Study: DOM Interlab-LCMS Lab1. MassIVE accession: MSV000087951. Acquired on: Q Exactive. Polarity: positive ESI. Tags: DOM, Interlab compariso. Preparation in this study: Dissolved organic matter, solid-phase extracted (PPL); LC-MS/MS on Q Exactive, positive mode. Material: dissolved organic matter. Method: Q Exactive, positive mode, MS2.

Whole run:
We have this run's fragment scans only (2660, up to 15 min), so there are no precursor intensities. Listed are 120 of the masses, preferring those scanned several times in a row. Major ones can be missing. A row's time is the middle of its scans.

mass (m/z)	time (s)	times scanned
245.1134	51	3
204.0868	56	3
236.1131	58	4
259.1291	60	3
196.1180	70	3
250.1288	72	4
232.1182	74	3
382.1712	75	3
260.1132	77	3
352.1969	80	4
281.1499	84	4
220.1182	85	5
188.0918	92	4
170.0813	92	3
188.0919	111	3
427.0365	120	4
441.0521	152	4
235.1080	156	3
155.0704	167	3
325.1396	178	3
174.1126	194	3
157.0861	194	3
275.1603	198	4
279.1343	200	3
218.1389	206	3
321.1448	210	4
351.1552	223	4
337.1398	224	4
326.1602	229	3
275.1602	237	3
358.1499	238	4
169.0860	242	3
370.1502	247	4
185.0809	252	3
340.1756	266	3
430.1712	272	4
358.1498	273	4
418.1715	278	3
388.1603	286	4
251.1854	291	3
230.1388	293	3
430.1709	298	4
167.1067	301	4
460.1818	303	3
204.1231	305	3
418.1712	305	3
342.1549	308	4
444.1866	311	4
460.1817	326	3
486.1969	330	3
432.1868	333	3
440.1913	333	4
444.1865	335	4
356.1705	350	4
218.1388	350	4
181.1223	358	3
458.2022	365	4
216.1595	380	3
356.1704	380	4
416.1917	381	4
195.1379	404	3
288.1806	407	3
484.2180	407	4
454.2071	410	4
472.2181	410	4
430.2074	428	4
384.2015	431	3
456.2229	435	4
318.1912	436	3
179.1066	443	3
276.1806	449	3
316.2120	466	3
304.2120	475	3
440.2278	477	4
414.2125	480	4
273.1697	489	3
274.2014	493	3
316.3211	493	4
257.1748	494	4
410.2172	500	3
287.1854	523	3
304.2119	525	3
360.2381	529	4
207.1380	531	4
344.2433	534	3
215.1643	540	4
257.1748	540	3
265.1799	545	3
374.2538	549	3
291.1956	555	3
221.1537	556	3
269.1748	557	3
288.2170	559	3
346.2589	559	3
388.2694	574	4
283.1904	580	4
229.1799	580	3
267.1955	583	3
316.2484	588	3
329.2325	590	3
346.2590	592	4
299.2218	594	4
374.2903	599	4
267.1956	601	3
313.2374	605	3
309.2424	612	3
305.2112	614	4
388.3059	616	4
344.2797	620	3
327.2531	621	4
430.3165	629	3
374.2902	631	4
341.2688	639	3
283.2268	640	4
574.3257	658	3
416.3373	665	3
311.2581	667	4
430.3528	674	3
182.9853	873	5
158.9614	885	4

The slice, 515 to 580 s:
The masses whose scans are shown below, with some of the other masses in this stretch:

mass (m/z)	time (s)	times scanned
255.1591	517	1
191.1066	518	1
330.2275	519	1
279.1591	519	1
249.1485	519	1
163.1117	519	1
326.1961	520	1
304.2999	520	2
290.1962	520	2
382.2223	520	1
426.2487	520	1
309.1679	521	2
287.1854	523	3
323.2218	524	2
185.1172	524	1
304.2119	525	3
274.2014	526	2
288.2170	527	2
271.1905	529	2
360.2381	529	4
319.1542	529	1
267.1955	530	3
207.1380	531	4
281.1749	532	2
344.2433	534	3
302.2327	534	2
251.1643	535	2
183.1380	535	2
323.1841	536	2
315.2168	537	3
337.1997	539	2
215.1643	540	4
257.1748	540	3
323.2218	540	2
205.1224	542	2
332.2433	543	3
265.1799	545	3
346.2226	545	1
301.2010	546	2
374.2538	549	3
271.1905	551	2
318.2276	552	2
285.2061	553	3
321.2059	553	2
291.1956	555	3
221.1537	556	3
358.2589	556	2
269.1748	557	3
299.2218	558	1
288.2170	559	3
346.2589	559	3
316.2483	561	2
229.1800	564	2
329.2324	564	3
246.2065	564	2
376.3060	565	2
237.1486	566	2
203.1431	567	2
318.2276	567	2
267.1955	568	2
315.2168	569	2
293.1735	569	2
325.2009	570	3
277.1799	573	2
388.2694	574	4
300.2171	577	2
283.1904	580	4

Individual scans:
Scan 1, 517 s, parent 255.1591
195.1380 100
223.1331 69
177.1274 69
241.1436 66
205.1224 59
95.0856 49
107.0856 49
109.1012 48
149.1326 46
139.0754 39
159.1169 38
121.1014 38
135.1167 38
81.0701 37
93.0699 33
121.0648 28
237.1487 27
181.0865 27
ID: Composition C14H23O4+; not identified further.
Peaks:
81.0701: C6H9+ (C8H14O4 lost)
93.0699: C7H9+ (C7H14O4 lost)
95.0856: C7H11+ (C7H12O4 lost)
107.0856: C8H11+ (C6H12O4 lost)
109.1012: C8H13+ (C6H10O4 lost)
121.0648: C8H9O+ (C6H14O3 lost)
121.1014: C9H13+ (C5H10O4 lost)
135.1167: C10H15+ (C4H8O4 lost)
139.0754: C8H11O2+ (C6H12O2 lost)
149.1326: C11H17+ (C3H6O4 lost)
159.1169: C12H15+
177.1274: C12H17O+ (C2H6O3 lost)
181.0865: C10H13O3+ (C4H10O lost)
195.1380: C12H19O2+ (C2H4O2 lost)
205.1224: C13H17O2+
223.1331: C13H19O3+ (CH4O lost)
237.1487: C14H21O3+ (H2O lost)
241.1436: C13H21O4+ (CH2 lost)

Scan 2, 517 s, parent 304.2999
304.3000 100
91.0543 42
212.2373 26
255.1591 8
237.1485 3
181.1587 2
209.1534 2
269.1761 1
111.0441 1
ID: Benzododecinium, CCCCCCCCCCCC[N+](C)(C)Cc1ccccc1 or a close isomer (C21H38N, [M]+). Class: Benzene and substituted derivatives.
Peaks:
91.0543: C7H7+
212.2373: C14H30N+ (C7H8 lost)
304.3000: precursor

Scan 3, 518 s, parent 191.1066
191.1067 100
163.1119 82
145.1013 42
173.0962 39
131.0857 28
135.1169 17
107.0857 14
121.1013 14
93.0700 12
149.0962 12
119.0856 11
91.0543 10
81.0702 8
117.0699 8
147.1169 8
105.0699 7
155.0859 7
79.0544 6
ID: Composition C12H15O2+; not identified further.
Peaks:
79.0544: C6H7+ (C6H8O2 lost)
81.0702: C6H9+ (C6H6O2 lost)
91.0543: C7H7+ (C5H8O2 lost)
93.0700: C7H9+ (C5H6O2 lost)
105.0699: C8H9+ (C4H6O2 lost)
107.0857: C8H11+ (C4H4O2 lost)
117.0699: C9H9+ (C3H6O2 lost)
119.0856: C9H11+ (C3H4O2 lost)
121.1013: C9H13+ (C3H2O2 lost)
131.0857: C10H11+ (C2H4O2 lost)
135.1169: C10H15+ (C2O2 lost)
145.1013: C11H13+ (CH2O2 lost)
147.1169: C11H15+ (CO2 lost)
149.0962: C10H13O+ (C2H2O lost)
155.0859: C12H11+ (2 H2O lost)
163.1119: C11H15O+ (CO lost)
173.0962: C12H13O+ (H2O lost)
191.1067: precursor

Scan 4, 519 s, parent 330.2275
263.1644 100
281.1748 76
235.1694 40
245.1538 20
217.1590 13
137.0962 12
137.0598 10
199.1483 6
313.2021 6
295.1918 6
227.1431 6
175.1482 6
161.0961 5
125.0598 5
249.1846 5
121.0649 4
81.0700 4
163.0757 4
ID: Composition C17H32NO5+; not identified further.
Peaks:
81.0700: C6H9+
121.0649: C8H9O+
125.0598: C7H9O2+
137.0598: C8H9O2+
137.0962: C9H13O+ (C8H19NO4 lost)
161.0961: C11H13O+
163.0757: C10H11O2+
175.1482: C13H19+
199.1483: C15H19+
217.1590: C15H21O+
227.1431: C16H19O+
235.1694: C15H23O2+
245.1538: C16H21O2+
249.1846: C16H25O2+
263.1644: C16H23O3+
281.1748: C16H25O4+
313.2021: C17H29O5+ (NH3 lost)

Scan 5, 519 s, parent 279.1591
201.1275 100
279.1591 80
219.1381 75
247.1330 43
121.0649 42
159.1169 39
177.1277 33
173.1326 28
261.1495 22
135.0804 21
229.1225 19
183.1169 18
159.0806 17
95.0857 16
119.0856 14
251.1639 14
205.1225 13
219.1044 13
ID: Composition C16H23O4+; not identified further.
Peaks:
95.0857: C7H11+ (C9H12O4 lost)
119.0856: C9H11+ (C7H12O4 lost)
121.0649: C8H9O+ (C8H14O3 lost)
135.0804: C9H11O+ (C7H12O3 lost)
159.0806: C11H11O+ (C5H12O3 lost)
159.1169: C12H15+ (C4H8O4 lost)
173.1326: C13H17+ (C3H6O4 lost)
177.1277: C12H17O+ (C4H6O3 lost)
183.1169: C14H15+
201.1275: C14H17O+ (C2H6O3 lost)
205.1225: C13H17O2+ (C3H6O2 lost)
219.1381: C14H19O2+ (C2H4O2 lost)
229.1225: C15H17O2+
247.1330: C15H19O3+ (CH4O lost)
251.1639: C15H23O3+ (CO lost)
261.1495: C16H21O3+ (H2O lost)
279.1591: precursor

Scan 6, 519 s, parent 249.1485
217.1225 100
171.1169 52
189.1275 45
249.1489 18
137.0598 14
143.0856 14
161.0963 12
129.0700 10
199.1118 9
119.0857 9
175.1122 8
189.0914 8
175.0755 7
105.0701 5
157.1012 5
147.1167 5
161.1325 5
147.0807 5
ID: Composition C15H21O3+; not identified further.
Peaks:
105.0701: C8H9+ (C7H12O3 lost)
119.0857: C9H11+ (C6H10O3 lost)
129.0700: C10H9+ (C5H12O3 lost)
137.0598: C8H9O2+ (C7H12O lost)
143.0856: C11H11+ (C4H10O3 lost)
147.0807: C10H11O+ (C5H10O2 lost)
147.1167: C11H15+ (C4H6O3 lost)
157.1012: C12H13+ (C3H8O3 lost)
161.0963: C11H13O+ (C4H8O2 lost)
161.1325: C12H17+ (C3H4O3 lost)
171.1169: C13H15+ (C2H6O3 lost)
175.0755: C11H11O2+ (C4H10O lost)
175.1122: C12H15O+ (C3H6O2 lost)
189.0914: C12H13O2+ (C3H8O lost)
189.1275: C13H17O+ (C2H4O2 lost)
199.1118: C14H15O+
217.1225: C14H17O2+ (CH4O lost)
249.1489: precursor

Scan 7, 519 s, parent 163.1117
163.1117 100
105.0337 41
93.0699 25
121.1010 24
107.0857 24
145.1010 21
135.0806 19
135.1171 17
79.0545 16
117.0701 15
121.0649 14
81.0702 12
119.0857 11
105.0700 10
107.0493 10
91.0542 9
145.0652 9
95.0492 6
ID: Composition C11H15O+; not identified further.
Peaks:
79.0545: C6H7+ (C5H8O lost)
81.0702: C6H9+ (C5H6O lost)
91.0542: C7H7+ (C4H8O lost)
93.0699: C7H9+ (C4H6O lost)
95.0492: C6H7O+ (C5H8 lost)
105.0337: C7H5O+ (C4H10 lost)
105.0700: C8H9+ (C3H6O lost)
107.0493: C7H7O+ (C4H8 lost)
107.0857: C8H11+ (C3H4O lost)
117.0701: C9H9+ (C2H6O lost)
119.0857: C9H11+ (C2H4O lost)
121.0649: C8H9O+ (C3H6 lost)
121.1010: C9H13+ (C2H2O lost)
135.0806: C9H11O+ (C2H4 lost)
135.1171: C10H15+ (CO lost)
145.1010: C11H13+ (H2O lost)
163.1117: precursor

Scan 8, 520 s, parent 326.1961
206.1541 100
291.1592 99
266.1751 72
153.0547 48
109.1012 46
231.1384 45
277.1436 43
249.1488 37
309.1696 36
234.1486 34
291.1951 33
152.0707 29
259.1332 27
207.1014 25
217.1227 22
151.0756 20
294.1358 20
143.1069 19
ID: Composition C17H28NO5+; not identified further.
Peaks:
109.1012: C8H13+
143.1069: C8H15O2+ (C9H13NO3 lost)
151.0756: C9H11O2+ (C8H17NO3 lost)
152.0707: C8H10NO2+ (C9H18O3 lost)
153.0547: C8H9O3+ (C9H19NO2 lost)
206.1541: C13H20NO+ (C4H8O4 lost)
207.1014: C12H15O3+ (C5H13NO2 lost)
217.1227: C14H17O2+
231.1384: C15H19O2+
234.1486: C14H20NO2+ (C3H8O3 lost)
249.1488: C15H21O3+ (C2H7NO2 lost)
259.1332: C16H19O3+
266.1751: C15H24NO3+ (C2H4O2 lost)
277.1436: C16H21O4+
291.1592: C17H23O4+ (H2O + NH3 lost)
309.1696: C17H25O5+ (NH3 lost)

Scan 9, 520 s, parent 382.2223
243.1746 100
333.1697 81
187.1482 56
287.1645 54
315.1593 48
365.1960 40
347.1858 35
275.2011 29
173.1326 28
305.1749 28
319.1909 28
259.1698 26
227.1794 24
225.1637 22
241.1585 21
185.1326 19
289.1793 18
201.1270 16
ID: Ion C20H32NO6+, likely [M+NH4]+ of C20H28O6; structure open.
Peaks:
173.1326: C13H17+
185.1326: C14H17+ (C6H15NO6 lost)
187.1482: C14H19+ (C6H13NO6 lost)
201.1270: C14H17O+ (C6H15NO5 lost)
225.1637: C17H21+
227.1794: C17H23+ (C3H9NO6 lost)
241.1585: C17H21O+
243.1746: C17H23O+ (C3H9NO5 lost)
259.1698: C17H23O2+ (C3H9NO4 lost)
275.2011: C18H27O2+ (C2H5NO4 lost)
287.1645: C18H23O3+
289.1793: C18H25O3+ (C2H7NO3 lost)
305.1749: C18H25O4+ (C2H7NO2 lost)
315.1593: C19H23O4+
319.1909: C19H27O4+ (CH5NO2 lost)
333.1697: C19H25O5+
347.1858: C20H27O5+ (H2O + NH3 lost)
365.1960: C20H29O6+ (NH3 lost)

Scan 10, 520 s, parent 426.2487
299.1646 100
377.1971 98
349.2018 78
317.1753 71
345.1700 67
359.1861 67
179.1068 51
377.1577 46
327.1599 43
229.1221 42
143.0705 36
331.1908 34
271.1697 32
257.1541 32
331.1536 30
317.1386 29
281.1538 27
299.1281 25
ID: Ion C22H36NO7+, likely [M+NH4]+ of C22H32O7; structure open.
Peaks:
143.0705: C7H11O3+
179.1068: C11H15O2+
229.1221: C15H17O2+
281.1538: C19H21O2+
299.1646: C19H23O3+
317.1753: C19H25O4+
327.1599: C20H23O4+
331.1536: C19H23O5+
331.1908: C20H27O4+
345.1700: C20H25O5+
349.2018: C20H29O5+ (C2H7NO2 lost)
359.1861: C21H27O5+
377.1971: C21H29O6+

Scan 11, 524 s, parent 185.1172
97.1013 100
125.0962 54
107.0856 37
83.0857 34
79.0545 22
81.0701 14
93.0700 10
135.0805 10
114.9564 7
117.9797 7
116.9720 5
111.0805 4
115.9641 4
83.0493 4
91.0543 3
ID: [M+H-H2O]+ of C10H18O4; best candidate, uncertain: COC(=O)CCCCCCCC(=O)O.
Peaks:
79.0545: C6H7+ (C4H10O3 lost)
81.0701: C6H9+ (C4H8O3 lost)
83.0857: C6H11+ (C4H6O3 lost)
93.0700: C7H9+ (C3H8O3 lost)
97.1013: C7H13+ (C3H4O3 lost)
107.0856: C8H11+ (C2H6O3 lost)
111.0805: C7H11O+ (C3H6O2 lost)
125.0962: C8H13O+ (C2H4O2 lost)
135.0805: C9H11O+
Structure candidates for C10H18O4 [M+H-H2O]+, most likely first:
COC(=O)CCCCCCCC(=O)O (0.60)
Sebacic acid, O=C(O)CCCCCCCCC(=O)O (0.06)
other (0.34)

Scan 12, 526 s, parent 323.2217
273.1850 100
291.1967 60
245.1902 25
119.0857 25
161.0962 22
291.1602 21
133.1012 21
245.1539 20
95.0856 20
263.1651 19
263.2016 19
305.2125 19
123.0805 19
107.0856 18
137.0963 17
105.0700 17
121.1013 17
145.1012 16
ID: Ion C19H31O4+, likely [M+H]+ of C19H30O4; structure open.
Peaks:
95.0856: C7H11+
105.0700: C8H9+
107.0856: C8H11+
119.0857: C9H11+
121.1013: C9H13+
123.0805: C8H11O+
133.1012: C10H13+ (C9H18O4 lost)
137.0963: C9H13O+ (C10H18O3 lost)
145.1012: C11H13+ (C8H18O4 lost)
161.0962: C11H13O+ (C8H18O3 lost)
245.1539: C16H21O2+
245.1902: C17H25O+ (C2H6O3 lost)
263.1651: C16H23O3+ (C3H8O lost)
263.2016: C17H27O2+ (C2H4O2 lost)
273.1850: C18H25O2+
291.1967: C18H27O3+ (CH4O lost)

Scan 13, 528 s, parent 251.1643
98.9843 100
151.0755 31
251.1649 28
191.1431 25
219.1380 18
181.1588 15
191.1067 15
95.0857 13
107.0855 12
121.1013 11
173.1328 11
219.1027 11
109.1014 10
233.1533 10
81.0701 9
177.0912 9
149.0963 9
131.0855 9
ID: Ion C15H23O3+, likely [M+H]+ of C15H22O3; structure open.
Peaks:
81.0701: C6H9+ (C9H14O3 lost)
95.0857: C7H11+ (C8H12O3 lost)
107.0855: C8H11+ (C7H12O3 lost)
109.1014: C8H13+ (C7H10O3 lost)
121.1013: C9H13+ (C6H10O3 lost)
131.0855: C10H11+ (C5H12O3 lost)
149.0963: C10H13O+ (C5H10O2 lost)
151.0755: C9H11O2+ (C6H12O lost)
173.1328: C13H17+ (C2H6O3 lost)
177.0912: C11H13O2+ (C4H10O lost)
181.1588: C12H21O+ (C3H2O2 lost)
191.1067: C12H15O2+ (C3H8O lost)
191.1431: C13H19O+ (C2H4O2 lost)
219.1380: C14H19O2+ (CH4O lost)
233.1533: C15H21O2+ (H2O lost)
251.1649: precursor

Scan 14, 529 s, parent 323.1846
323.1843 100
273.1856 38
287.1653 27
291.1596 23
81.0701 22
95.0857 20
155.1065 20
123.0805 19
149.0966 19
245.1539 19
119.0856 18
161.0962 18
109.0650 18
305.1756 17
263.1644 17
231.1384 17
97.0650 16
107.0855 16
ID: Ion C18H27O5+, likely [M+H]+ of C18H26O5; structure open. A better scan would help confirm this.
Peaks:
81.0701: C6H9+
95.0857: C7H11+
97.0650: C6H9O+
107.0855: C8H11+
109.0650: C7H9O+
119.0856: C9H11+
123.0805: C8H11O+
149.0966: C10H13O+ (C8H14O4 lost)
155.1065: C9H15O2+ (C9H12O3 lost)
161.0962: C11H13O+ (C7H14O4 lost)
231.1384: C15H19O2+ (C3H8O3 lost)
245.1539: C16H21O2+ (C2H6O3 lost)
263.1644: C16H23O3+ (C2H4O2 lost)
287.1653: C18H23O3+ (2 H2O lost)
291.1596: C17H23O4+ (CH4O lost)
305.1756: C18H25O4+ (H2O lost)
323.1843: precursor

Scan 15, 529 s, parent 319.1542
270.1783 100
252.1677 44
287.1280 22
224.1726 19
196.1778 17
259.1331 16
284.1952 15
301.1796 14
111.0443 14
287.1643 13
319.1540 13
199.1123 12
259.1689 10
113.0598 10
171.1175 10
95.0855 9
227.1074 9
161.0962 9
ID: Ion formula probably C18H23O5+. Much of the strong signal is not assigned to this ion.

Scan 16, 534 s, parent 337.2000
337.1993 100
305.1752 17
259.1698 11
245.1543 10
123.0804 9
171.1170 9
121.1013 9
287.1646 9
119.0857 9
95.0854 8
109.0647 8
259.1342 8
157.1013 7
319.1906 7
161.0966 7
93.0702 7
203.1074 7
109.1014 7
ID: Ion formula probably C17H30NaO5+. Another ion of the same compound would help confirm this.
Peaks:
93.0702: C7H9+
95.0854: C7H11+
109.0647: C7H9O+
109.1014: C8H13+
119.0857: C9H11+
121.1013: C9H13+
123.0804: C8H11O+
157.1013: C12H13+
161.0966: C11H13O+
171.1170: C13H15+
245.1543: C16H21O2+
259.1698: C17H23O2+
337.1993: precursor

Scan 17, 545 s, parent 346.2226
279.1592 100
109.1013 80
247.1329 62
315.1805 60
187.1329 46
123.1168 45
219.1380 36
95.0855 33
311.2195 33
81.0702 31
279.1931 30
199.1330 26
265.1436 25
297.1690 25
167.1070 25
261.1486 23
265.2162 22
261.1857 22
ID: Ion formula probably C17H32NO6+.
Peaks:
81.0702: C6H9+
95.0855: C7H11+
109.1013: C8H13+
123.1168: C9H15+
167.1070: C10H15O2+ (C7H17NO4 lost)
187.1329: C10H19O3+ (C7H13NO3 lost)
199.1330: C11H19O3+ (C6H13NO3 lost)
219.1380: C14H19O2+
247.1329: C15H19O3+
261.1486: C16H21O3+
265.1436: C15H21O4+
279.1592: C16H23O4+
297.1690: C16H25O5+
315.1805: C16H27O6+ (CH5N lost)

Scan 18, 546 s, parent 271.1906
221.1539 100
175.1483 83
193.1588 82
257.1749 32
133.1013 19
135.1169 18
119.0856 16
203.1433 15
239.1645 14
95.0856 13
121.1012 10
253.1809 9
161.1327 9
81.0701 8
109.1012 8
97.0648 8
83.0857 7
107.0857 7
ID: A weak lead: FA 14:2;O2 methyl ester, C15H26O4, [M+H]+.
Peaks:
81.0701: C6H9+ (C9H18O4 lost)
83.0857: C6H11+ (C9H16O4 lost)
95.0856: C7H11+ (C8H16O4 lost)
97.0648: C6H9O+ (C9H18O3 lost)
107.0857: C8H11+ (C7H16O4 lost)
109.1012: C8H13+ (C7H14O4 lost)
119.0856: C9H11+
121.1012: C9H13+ (C6H14O4 lost)
133.1013: C10H13+
135.1169: C10H15+ (C5H12O4 lost)
161.1327: C12H17+
175.1483: C13H19+
193.1588: C13H21O+ (C2H6O3 lost)
203.1433: C14H19O+
221.1539: C14H21O2+
239.1645: C14H23O3+ (CH4O lost)
253.1809: C15H25O3+ (H2O lost)
257.1749: C14H25O4+ (CH2 lost)

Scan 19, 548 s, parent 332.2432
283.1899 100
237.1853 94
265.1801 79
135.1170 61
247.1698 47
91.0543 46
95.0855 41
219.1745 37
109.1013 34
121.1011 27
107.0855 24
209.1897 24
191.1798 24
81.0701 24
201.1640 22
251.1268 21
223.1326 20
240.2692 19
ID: Ion C17H34NO5+, likely [M+NH4]+ of C17H30O5; structure open.
Peaks:
81.0701: C6H9+
91.0543: C7H7+
95.0855: C7H11+
107.0855: C8H11+
109.1013: C8H13+
121.1011: C9H13+
135.1170: C10H15+
191.1798: C14H23+
201.1640: C15H21+
209.1897: C14H25O+ (C3H9NO4 lost)
219.1745: C15H23O+
237.1853: C15H25O2+
247.1698: C16H23O2+
265.1801: C16H25O3+
283.1899: C16H27O4+

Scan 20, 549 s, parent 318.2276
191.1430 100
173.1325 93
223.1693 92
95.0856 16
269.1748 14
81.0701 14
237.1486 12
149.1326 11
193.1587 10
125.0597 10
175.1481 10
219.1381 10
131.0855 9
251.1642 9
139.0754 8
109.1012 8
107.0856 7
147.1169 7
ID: Composition C16H32NO5+; not identified further.
Peaks:
81.0701: C6H9+
95.0856: C7H11+
107.0856: C8H11+
109.1012: C8H13+
125.0597: C7H9O2+
131.0855: C10H11+
139.0754: C8H11O2+
147.1169: C11H15+
149.1326: C11H17+
173.1325: C13H17+
175.1481: C13H19+
191.1430: C13H19O+
193.1587: C13H21O+
219.1381: C14H19O2+
223.1693: C14H23O2+
237.1486: C14H21O3+
251.1642: C15H23O3+
269.1748: C15H25O4+

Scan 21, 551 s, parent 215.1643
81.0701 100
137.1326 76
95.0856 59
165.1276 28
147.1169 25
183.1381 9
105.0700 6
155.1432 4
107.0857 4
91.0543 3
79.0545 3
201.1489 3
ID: Ion C12H23O3+, likely [M+H]+ of C12H22O3; structure open.
Peaks:
81.0701: C6H9+ (C6H14O3 lost)
95.0856: C7H11+ (C5H12O3 lost)
105.0700: C8H9+
137.1326: C10H17+ (C2H6O3 lost)
147.1169: C11H15+
155.1432: C10H19O+ (C2H4O2 lost)
165.1276: C11H17O+
183.1381: C11H19O2+ (CH4O lost)

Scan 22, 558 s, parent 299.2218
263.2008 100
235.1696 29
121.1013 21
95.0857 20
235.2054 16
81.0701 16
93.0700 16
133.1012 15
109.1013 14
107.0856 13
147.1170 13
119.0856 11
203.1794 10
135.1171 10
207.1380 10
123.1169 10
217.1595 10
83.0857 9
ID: Composition C17H31O4+; not identified further.
Peaks:
81.0701: C6H9+
83.0857: C6H11+
93.0700: C7H9+
95.0857: C7H11+
107.0856: C8H11+ (C9H20O4 lost)
109.1013: C8H13+ (C9H18O4 lost)
119.0856: C9H11+
121.1013: C9H13+ (C8H18O4 lost)
123.1169: C9H15+ (C8H16O4 lost)
133.1012: C10H13+
135.1171: C10H15+ (C7H16O4 lost)
147.1170: C11H15+
203.1794: C15H23+
217.1595: C15H21O+
235.1696: C15H23O2+
235.2054: C16H27O+ (CH2O2 + H2O lost)
263.2008: C17H27O2+ (2 H2O lost)

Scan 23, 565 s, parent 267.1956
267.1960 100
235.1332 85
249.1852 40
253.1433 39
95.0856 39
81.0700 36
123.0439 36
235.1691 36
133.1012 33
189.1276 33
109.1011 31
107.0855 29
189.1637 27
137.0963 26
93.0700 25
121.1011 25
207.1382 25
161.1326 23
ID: Composition C16H27O3+; not identified further.
Peaks:
81.0700: C6H9+ (C10H18O3 lost)
93.0700: C7H9+ (C9H18O3 lost)
95.0856: C7H11+ (C9H16O3 lost)
107.0855: C8H11+ (C8H16O3 lost)
109.1011: C8H13+ (C8H14O3 lost)
121.1011: C9H13+ (C7H14O3 lost)
123.0439: C7H7O2+ (C9H20O lost)
133.1012: C10H13+ (C6H14O3 lost)
137.0963: C9H13O+ (C7H14O2 lost)
161.1326: C12H17+ (C4H10O3 lost)
189.1276: C13H17O+
189.1637: C14H21+ (C2H6O3 lost)
207.1382: C13H19O2+ (C3H8O lost)
235.1691: C15H23O2+ (CH4O lost)
249.1852: C16H25O2+ (H2O lost)
267.1960: precursor

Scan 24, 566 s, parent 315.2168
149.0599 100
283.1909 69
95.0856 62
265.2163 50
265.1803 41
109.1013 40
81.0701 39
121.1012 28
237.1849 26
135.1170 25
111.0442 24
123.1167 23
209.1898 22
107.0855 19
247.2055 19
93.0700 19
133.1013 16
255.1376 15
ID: Ion C17H31O5+, likely [M+H]+ of C17H30O5; structure open.
Peaks:
81.0701: C6H9+
93.0700: C7H9+
95.0856: C7H11+
107.0855: C8H11+
109.1013: C8H13+
111.0442: C6H7O2+
121.1012: C9H13+ (C8H18O5 lost)
123.1167: C9H15+ (C8H16O5 lost)
133.1013: C10H13+
135.1170: C10H15+ (C7H16O5 lost)
149.0599: C9H9O2+
209.1898: C14H25O+ (C3H6O4 lost)
237.1849: C15H25O2+ (C2H6O3 lost)
265.1803: C16H25O3+
283.1909: C16H27O4+ (CH4O lost)

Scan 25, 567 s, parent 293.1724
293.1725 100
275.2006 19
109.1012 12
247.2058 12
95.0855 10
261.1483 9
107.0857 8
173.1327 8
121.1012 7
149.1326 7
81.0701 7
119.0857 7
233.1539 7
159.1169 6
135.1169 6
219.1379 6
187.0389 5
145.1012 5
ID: Ion C15H26NaO4+, likely [M+Na]+ of C15H26O4; structure open.
Peaks:
81.0701: C6H9+
95.0855: C7H11+ (C8H15NaO4 lost)
107.0857: C8H11+ (C7H15NaO4 lost)
109.1012: C8H13+ (C7H13NaO4 lost)
119.0857: C9H11+
121.1012: C9H13+ (C6H13NaO4 lost)
135.1169: C10H15+ (C5H11NaO4 lost)
145.1012: C11H13+
149.1326: C11H17+ (C4H9NaO4 lost)
159.1169: C12H15+
173.1327: C13H17+
219.1379: C14H19O2+
233.1539: C15H21O2+
293.1725: precursor

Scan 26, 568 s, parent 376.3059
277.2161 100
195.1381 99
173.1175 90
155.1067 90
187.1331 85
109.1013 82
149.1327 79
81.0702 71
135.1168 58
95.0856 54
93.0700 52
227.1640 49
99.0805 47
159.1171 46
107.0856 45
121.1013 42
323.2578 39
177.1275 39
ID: Ion C20H42NO5+, likely [M+NH4]+ of C20H38O5; structure open.
Peaks:
81.0702: C6H9+
93.0700: C7H9+
95.0856: C7H11+
99.0805: C6H11O+
107.0856: C8H11+
109.1013: C8H13+
121.1013: C9H13+
135.1168: C10H15+
149.1327: C11H17+
155.1067: C9H15O2+
159.1171: C12H15+
173.1175: C9H17O3+
177.1275: C12H17O+
187.1331: C10H19O3+ (C10H23NO2 lost)
195.1381: C12H19O2+
277.2161: C18H29O2+
323.2578: C20H35O3+ (2 H2O + NH3 lost)

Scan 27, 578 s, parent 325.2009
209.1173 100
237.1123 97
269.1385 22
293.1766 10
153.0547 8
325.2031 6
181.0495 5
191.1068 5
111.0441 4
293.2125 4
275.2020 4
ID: Ion formula probably C18H29O5+.
Peaks:
111.0441: C6H7O2+
153.0547: C8H9O3+ (C10H20O2 lost)
181.0495: C9H9O4+ (C9H20O lost)
191.1068: C12H15O2+ (C6H14O3 lost)
209.1173: C12H17O3+ (C6H12O2 lost)
237.1123: C13H17O4+ (C5H12O lost)
269.1385: C14H21O5+ (C4H8 lost)
325.2031: precursor

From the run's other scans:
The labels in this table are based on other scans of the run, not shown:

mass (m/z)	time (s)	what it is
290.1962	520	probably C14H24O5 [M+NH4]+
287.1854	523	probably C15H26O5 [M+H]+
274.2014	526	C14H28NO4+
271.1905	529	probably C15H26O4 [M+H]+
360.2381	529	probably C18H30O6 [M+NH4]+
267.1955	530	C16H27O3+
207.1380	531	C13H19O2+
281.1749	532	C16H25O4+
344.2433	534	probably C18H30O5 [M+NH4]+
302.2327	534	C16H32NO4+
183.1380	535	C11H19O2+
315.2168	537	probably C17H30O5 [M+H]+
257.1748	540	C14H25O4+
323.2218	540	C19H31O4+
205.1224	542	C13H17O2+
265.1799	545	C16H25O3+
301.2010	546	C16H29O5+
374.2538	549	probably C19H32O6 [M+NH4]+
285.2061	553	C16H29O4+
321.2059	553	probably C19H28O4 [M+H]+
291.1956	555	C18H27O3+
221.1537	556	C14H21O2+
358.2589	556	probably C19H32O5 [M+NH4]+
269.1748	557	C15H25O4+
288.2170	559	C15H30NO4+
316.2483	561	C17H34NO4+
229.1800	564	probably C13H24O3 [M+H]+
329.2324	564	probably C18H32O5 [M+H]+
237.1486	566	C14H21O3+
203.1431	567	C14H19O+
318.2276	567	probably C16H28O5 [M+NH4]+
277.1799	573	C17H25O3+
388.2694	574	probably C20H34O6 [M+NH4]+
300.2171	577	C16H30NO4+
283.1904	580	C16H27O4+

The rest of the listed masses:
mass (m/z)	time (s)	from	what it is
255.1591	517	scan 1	C14H23O4+
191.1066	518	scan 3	C12H15O2+
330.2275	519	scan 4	C17H32NO5+
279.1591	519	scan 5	C16H23O4+
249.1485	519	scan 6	C15H21O3+
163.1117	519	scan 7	C11H15O+
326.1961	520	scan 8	C17H28NO5+
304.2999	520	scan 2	Benzododecinium or an isomer, C21H38N [M]+, usually a lab contaminant
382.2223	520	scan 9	probably C20H28O6 [M+NH4]+
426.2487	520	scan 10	probably C22H32O7 [M+NH4]+
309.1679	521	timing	probably [M+Na]+ of the molecule that gives 287.1854 (C15H26O5)
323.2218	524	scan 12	probably C19H30O4 [M+H]+
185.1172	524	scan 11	tentatively COC(=O)CCCCCCCC(=O)O, C10H18O4 [M+H-H2O]+
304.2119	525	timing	probably [M+NH4]+ of the molecule that gives 287.1854 (C15H26O5)
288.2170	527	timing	probably [M+NH4]+ of the molecule that gives 271.1905 (C15H26O4)
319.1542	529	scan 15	tentatively C18H23O5+ (the spectrum may be mixed)
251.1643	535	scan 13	probably C15H22O3 [M+H]+
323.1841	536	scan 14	probably C18H26O5 [M+H]+
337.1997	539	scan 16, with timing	probably [M+Na]+ of the molecule that gives 332.2433 (C17H30O5)
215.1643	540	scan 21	probably C12H22O3 [M+H]+
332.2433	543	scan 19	probably C17H30O5 [M+NH4]+
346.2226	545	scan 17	tentatively C17H32NO6+
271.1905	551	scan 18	tentatively FA 14:2;O2 methyl ester, C15H26O4 [M+H]+
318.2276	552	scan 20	C16H32NO5+
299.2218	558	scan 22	C17H31O4+
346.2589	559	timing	probably [M+NH4]+ of the molecule that gives 329.2324 (C18H32O5)
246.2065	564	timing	probably [M+NH4]+ of the molecule that gives 229.1800 (C13H24O3)
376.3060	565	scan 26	probably C20H38O5 [M+NH4]+
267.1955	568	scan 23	C16H27O3+
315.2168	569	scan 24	probably C17H30O5 [M+H]+
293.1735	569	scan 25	probably C15H26O4 [M+Na]+
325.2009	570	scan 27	tentatively C18H29O5+

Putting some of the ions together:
- At 523 s, 3 masses probably come from one molecule, C15H26O5: 287.1854 [M+H]+, 309.1679 [M+Na]+ and 304.2119 [M+NH4]+.
- At 529 s, 2 masses probably come from one molecule, C15H26O4: 271.1905 [M+H]+ and 288.2170 [M+NH4]+.
- At 543 s, 2 masses probably come from one molecule, C17H30O5: 332.2433 [M+NH4]+ and 337.1997 [M+Na]+.
- At 564 s, 2 masses probably come from one molecule, C13H24O3: 229.1800 [M+H]+ and 246.2065 [M+NH4]+.
- At 564 s, 2 masses probably come from one molecule, C18H32O5: 329.2324 [M+H]+ and 346.2589 [M+NH4]+.